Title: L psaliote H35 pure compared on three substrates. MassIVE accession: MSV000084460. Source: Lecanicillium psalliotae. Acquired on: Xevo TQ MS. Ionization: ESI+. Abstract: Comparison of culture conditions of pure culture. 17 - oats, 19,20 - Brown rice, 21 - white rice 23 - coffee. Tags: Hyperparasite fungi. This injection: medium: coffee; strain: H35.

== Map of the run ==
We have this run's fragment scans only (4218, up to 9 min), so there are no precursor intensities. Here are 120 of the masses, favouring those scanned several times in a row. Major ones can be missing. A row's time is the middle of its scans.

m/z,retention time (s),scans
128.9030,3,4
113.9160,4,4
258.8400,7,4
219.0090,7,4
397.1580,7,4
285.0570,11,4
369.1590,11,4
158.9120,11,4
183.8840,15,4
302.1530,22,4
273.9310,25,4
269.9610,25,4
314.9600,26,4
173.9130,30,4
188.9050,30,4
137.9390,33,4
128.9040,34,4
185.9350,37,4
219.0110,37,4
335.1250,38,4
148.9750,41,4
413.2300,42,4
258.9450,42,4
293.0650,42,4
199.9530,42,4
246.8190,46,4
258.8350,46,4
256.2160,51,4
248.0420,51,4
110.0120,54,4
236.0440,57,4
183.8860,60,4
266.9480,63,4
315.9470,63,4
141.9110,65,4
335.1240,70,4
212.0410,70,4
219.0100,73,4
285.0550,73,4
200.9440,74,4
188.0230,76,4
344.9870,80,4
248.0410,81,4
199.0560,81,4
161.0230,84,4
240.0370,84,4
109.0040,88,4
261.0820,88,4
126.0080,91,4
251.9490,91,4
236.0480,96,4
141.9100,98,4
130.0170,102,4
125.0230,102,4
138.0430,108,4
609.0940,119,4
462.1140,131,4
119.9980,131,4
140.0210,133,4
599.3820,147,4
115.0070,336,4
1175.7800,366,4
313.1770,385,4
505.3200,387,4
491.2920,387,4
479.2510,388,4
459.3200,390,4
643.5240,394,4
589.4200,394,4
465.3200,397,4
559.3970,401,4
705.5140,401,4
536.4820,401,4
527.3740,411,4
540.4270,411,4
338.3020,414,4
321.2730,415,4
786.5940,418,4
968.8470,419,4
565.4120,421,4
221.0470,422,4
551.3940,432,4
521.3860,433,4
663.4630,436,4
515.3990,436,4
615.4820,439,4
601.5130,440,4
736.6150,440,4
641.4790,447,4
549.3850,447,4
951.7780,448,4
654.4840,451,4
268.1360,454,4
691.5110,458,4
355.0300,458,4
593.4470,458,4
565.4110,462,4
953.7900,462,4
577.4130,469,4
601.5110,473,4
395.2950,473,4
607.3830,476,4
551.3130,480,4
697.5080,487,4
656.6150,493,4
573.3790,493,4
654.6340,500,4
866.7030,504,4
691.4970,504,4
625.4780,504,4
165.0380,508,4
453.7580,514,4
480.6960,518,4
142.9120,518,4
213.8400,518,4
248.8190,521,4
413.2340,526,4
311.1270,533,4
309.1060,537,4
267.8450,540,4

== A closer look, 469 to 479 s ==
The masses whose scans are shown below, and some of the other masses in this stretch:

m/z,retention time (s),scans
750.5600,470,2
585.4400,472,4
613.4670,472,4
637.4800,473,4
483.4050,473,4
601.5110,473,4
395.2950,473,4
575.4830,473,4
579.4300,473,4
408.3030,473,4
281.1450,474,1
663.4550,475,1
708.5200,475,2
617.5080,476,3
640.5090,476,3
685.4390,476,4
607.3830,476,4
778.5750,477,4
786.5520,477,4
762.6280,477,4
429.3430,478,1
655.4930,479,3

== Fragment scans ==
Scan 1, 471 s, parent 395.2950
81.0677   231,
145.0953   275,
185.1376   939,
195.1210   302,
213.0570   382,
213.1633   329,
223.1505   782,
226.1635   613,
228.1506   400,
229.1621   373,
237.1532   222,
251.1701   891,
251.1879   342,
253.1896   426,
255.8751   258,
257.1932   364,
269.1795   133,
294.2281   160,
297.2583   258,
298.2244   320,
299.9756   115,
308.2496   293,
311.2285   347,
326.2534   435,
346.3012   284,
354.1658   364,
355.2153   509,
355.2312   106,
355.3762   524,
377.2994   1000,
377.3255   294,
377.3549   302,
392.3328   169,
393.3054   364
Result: Tentative composition C27H39O2+. This ion alone may not settle the call. Much of the strong signal is not assigned to this ion.

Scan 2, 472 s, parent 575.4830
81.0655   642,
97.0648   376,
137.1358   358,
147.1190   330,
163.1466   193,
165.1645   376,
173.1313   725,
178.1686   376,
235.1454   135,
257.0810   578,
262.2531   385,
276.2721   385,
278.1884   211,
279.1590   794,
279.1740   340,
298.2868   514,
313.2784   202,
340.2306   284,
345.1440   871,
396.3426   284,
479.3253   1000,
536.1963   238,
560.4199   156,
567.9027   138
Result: Fragments with one fitting formula: 165.1645 C12H21+, 97.0648 C6H9O+. No formula scored well. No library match.

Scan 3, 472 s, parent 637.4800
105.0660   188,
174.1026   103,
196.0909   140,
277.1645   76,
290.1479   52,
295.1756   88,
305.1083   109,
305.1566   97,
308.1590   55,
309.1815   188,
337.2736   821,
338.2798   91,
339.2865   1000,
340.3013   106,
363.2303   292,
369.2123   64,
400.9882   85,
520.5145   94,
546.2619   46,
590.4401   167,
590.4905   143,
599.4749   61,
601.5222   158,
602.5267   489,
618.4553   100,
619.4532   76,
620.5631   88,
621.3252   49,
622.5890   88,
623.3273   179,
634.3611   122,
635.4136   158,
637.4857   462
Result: Fragments with one fitting formula: 174.1026 C10H12N3+, 105.0660 C3H9N2O2+. No formula scored well. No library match.

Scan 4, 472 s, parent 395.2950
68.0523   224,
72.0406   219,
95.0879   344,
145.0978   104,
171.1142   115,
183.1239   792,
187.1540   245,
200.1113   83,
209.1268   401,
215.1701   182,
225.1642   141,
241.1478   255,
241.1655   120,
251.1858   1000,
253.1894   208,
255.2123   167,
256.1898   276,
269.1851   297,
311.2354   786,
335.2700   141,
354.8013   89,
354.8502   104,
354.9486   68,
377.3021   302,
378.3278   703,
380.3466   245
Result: Tentative composition C27H39O2+. This ion alone may not settle the call.

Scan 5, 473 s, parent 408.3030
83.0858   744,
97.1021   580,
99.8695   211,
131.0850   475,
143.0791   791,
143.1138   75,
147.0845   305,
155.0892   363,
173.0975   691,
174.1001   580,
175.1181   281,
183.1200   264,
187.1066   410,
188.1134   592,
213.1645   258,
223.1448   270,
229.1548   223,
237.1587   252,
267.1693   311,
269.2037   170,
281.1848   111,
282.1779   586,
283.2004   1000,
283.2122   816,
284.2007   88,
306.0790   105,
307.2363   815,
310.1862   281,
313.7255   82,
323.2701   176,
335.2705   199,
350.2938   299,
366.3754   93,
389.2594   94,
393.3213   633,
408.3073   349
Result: Fragments with one fitting formula: 97.1021 C7H13+, 83.0858 C6H11+. No formula scored well. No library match.

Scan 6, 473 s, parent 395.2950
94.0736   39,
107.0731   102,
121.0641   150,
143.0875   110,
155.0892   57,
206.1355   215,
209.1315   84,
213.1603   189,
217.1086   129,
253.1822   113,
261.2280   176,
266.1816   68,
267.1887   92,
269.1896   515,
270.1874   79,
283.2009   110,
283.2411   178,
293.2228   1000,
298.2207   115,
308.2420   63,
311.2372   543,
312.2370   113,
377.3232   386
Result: Tentative composition C27H39O2+. This ion alone may not settle the call.

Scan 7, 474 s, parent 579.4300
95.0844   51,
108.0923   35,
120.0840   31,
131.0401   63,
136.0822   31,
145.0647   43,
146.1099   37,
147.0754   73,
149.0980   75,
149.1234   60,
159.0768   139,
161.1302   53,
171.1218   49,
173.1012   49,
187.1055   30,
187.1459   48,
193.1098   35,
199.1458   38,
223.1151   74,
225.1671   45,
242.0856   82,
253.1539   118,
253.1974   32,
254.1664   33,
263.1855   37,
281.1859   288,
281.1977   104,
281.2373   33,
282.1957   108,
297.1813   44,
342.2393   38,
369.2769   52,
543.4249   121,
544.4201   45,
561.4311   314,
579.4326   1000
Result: Fragments with one fitting formula: 159.0768 C6H11N2O3+. No formula scored well. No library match.

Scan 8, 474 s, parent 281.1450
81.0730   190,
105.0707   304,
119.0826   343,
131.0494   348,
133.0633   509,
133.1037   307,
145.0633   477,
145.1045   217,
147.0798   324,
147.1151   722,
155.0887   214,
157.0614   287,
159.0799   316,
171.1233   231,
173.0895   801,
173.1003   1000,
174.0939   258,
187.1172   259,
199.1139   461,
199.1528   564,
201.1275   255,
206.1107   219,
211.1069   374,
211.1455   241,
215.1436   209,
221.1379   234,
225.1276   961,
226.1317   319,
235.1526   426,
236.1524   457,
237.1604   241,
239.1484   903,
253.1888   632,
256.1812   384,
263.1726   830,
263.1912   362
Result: No formula scored well. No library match.

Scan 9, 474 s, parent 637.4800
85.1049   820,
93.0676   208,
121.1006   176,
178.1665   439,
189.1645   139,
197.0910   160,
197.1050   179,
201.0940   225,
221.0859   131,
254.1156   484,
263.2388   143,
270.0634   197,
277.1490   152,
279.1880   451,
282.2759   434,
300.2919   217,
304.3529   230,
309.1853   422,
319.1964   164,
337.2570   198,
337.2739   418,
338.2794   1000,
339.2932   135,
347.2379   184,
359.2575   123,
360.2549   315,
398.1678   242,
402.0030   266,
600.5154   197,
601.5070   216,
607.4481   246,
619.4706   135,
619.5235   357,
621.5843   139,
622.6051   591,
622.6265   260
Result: Tentative composition C39H66NaO5+. This ion alone may not settle the call. Much of the strong signal is not assigned to this ion.

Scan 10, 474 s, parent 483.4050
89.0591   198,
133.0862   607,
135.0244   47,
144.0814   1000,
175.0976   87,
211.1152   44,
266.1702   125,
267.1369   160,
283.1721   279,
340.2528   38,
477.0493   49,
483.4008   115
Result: Fragments with one fitting formula: 144.0814 C10H10N+, 133.0862 C6H13O3+. Often a marker: 133.0862 (polyethylene glycol unit); isomers are possible. No formula scored well. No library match.

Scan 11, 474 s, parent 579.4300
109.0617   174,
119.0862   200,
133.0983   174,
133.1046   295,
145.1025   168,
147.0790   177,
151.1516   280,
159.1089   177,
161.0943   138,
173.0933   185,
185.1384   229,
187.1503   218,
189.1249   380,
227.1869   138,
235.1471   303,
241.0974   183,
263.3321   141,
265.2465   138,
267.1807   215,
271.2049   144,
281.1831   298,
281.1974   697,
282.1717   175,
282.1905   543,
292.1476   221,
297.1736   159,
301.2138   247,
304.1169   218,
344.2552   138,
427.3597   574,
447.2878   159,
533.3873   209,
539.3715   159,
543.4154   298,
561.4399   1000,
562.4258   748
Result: Mass differences fit C2H6O to 533.3873. Fragments with one fitting formula: 119.0862 C9H11+. No formula scored well. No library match.

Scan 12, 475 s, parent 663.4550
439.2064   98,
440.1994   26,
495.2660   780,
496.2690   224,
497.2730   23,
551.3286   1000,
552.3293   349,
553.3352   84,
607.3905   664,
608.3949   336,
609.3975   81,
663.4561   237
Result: [M+H]+, C42H63O4P, CC(C)(C)c1ccc(OP(=O)(Oc2ccc(C(C)(C)C)cc2C(C)(C)C)Oc2ccc(C(C)(C)C)cc2C(C)(C)C)c(C(C)(C)C)c1, Tris(2,4-di-tert-butylphenyl)phosphate [level 2]. Compound class: Organic phosphoric acids and derivatives.
Peak assignments:
- 495.2660 C30H40O4P+ (C12H24 lost)
- 551.3286 C34H48O4P+ (C8H16 lost)
- 607.3905 C38H56O4P+ (C4H8 lost)
- 663.4561 C42H64O4P+ precursor

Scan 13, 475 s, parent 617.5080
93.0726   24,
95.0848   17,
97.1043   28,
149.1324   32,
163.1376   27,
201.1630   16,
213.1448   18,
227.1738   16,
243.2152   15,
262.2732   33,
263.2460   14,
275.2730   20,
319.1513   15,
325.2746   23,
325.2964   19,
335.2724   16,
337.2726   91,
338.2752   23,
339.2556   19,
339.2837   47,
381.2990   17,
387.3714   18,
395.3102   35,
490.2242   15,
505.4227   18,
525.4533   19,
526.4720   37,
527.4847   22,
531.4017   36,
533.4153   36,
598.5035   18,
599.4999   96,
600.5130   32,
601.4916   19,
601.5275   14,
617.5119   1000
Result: Fragments with one fitting formula: 149.1324 C11H17+. No formula scored well. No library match.

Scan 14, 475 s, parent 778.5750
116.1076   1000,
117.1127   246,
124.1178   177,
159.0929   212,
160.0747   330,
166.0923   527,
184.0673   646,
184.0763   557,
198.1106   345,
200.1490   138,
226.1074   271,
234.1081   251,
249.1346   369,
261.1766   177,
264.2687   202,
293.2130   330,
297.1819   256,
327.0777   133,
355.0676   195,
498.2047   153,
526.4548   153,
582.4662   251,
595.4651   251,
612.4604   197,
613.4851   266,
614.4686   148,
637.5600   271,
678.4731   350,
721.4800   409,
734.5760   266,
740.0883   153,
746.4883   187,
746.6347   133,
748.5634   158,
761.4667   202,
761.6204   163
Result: Tentative composition C45H81NO7P+. A better scan would help confirm this.

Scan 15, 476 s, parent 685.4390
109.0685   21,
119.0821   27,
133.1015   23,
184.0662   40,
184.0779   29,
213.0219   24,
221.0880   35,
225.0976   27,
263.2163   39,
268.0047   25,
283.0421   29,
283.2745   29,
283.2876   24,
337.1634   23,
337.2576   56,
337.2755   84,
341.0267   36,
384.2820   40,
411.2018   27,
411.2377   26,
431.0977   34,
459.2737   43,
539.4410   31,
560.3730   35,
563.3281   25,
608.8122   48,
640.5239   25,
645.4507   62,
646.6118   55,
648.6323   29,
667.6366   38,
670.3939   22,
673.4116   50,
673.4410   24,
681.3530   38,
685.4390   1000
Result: Elutes with scan 12, and the two masses fit one molecule, C42H63O4P, as [M+H]+ there and [M+Na]+ here. The ion is then C42H63NaO4P+.

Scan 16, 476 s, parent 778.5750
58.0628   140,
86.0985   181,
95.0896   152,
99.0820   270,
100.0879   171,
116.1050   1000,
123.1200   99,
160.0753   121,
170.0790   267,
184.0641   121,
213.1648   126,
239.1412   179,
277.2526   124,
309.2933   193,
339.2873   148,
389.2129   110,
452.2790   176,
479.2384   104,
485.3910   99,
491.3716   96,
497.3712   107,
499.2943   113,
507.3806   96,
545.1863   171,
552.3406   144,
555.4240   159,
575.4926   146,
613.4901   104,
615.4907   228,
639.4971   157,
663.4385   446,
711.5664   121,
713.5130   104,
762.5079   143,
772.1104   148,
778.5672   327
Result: Tentative composition C45H81NO7P+. A better scan would help confirm this.

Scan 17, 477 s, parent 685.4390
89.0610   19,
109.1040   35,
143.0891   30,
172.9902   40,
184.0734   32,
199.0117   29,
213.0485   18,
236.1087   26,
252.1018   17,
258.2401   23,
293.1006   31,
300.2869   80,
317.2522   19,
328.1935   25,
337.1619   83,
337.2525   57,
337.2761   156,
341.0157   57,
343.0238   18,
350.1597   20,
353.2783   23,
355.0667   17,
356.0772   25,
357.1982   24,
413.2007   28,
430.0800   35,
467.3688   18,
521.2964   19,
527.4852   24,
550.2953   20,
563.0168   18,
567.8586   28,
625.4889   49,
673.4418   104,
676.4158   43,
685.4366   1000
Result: Comes out with scan 12, and together they fit one molecule, C42H63O4P, as [M+H]+ there and [M+Na]+ here. The ion is then C42H63NaO4P+.

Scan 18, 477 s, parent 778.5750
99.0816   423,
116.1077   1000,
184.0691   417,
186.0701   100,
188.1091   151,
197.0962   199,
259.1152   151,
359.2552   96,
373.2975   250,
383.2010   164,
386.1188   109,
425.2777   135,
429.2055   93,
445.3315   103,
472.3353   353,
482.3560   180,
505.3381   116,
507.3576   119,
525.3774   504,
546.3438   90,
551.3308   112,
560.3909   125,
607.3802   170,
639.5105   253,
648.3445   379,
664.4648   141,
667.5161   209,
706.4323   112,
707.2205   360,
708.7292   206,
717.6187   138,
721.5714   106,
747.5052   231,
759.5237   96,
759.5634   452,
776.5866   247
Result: Tentative composition C45H81NO7P+.

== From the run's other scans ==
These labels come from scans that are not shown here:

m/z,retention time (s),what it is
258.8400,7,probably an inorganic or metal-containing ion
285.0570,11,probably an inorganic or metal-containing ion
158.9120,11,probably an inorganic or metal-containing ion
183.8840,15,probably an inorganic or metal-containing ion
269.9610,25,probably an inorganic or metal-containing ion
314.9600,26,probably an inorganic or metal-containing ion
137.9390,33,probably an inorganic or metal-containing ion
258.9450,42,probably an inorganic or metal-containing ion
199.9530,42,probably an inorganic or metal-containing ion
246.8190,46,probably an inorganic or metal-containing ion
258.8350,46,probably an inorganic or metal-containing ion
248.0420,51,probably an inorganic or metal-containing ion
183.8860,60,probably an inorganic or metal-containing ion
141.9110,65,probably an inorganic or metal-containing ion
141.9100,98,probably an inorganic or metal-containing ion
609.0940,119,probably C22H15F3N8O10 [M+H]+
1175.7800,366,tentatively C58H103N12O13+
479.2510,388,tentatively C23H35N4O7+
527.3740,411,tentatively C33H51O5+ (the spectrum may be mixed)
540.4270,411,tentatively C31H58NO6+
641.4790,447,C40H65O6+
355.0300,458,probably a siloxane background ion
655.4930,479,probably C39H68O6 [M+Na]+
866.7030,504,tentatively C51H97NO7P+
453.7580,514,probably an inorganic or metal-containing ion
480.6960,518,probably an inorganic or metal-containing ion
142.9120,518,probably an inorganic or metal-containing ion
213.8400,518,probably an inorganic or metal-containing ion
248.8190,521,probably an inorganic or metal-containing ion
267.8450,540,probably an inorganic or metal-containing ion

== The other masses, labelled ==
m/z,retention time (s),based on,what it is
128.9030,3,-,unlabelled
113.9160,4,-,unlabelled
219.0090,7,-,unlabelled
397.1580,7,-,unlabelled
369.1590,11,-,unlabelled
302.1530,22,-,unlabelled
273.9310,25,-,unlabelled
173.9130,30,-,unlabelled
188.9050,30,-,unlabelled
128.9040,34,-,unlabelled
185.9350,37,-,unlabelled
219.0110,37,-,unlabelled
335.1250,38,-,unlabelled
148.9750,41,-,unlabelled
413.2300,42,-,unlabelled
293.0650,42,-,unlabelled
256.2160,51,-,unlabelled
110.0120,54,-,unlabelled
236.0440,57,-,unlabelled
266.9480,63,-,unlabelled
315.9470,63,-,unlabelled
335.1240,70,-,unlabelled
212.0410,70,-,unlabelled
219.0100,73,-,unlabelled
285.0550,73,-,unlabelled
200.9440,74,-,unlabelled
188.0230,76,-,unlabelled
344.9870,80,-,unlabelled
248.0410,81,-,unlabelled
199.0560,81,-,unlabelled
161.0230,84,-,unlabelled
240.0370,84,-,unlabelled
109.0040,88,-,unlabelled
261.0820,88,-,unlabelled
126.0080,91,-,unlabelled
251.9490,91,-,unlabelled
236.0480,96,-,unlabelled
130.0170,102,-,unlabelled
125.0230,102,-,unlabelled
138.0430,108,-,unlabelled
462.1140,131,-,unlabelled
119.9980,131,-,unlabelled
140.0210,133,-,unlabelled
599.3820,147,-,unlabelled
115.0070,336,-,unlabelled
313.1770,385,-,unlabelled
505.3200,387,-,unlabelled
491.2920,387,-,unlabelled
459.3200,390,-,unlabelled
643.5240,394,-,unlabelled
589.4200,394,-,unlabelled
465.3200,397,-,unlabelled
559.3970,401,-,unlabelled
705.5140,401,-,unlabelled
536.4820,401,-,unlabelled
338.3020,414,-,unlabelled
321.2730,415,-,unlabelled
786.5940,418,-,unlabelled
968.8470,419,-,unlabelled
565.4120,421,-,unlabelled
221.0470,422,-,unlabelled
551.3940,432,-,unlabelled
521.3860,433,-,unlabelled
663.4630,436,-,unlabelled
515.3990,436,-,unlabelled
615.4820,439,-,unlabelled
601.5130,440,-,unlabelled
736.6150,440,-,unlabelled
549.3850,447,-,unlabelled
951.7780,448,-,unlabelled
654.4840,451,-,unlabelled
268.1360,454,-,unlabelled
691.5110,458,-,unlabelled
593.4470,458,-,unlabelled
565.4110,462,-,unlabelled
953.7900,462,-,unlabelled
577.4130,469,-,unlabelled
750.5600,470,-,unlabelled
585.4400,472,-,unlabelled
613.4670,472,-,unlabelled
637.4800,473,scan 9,tentatively C39H66NaO5+ (the spectrum may be mixed)
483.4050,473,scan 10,unlabelled
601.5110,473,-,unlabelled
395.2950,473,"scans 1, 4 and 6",tentatively C27H39O2+ (the spectrum may be mixed)
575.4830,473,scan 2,unlabelled
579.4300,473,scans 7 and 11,unlabelled
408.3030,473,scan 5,unlabelled
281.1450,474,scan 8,unlabelled
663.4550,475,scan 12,"putatively Tris(2,4-di-tert-butylphenyl)phosphate, C42H63O4P [M+H]+, usually a lab contaminant"
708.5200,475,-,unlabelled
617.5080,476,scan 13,unlabelled
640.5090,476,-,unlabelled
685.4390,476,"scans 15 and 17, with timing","probably [M+Na]+ of the molecule that gives 663.4550 (putatively Tris(2,4-di-tert-butylphenyl)phosphate), usually a lab contaminant"
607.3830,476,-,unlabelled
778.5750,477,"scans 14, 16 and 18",tentatively C45H81NO7P+
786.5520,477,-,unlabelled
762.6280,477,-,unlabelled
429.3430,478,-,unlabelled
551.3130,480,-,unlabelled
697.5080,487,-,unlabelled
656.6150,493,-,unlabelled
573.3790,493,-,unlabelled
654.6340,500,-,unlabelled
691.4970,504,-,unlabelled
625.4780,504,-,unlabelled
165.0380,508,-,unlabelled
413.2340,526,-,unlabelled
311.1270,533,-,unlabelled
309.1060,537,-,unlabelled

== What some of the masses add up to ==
- At 475 s, 2 masses probably come from one molecule, putatively Tris(2,4-di-tert-butylphenyl)phosphate (C42H63O4P), usually a lab contaminant: 663.4550 [M+H]+ and 685.4390 [M+Na]+.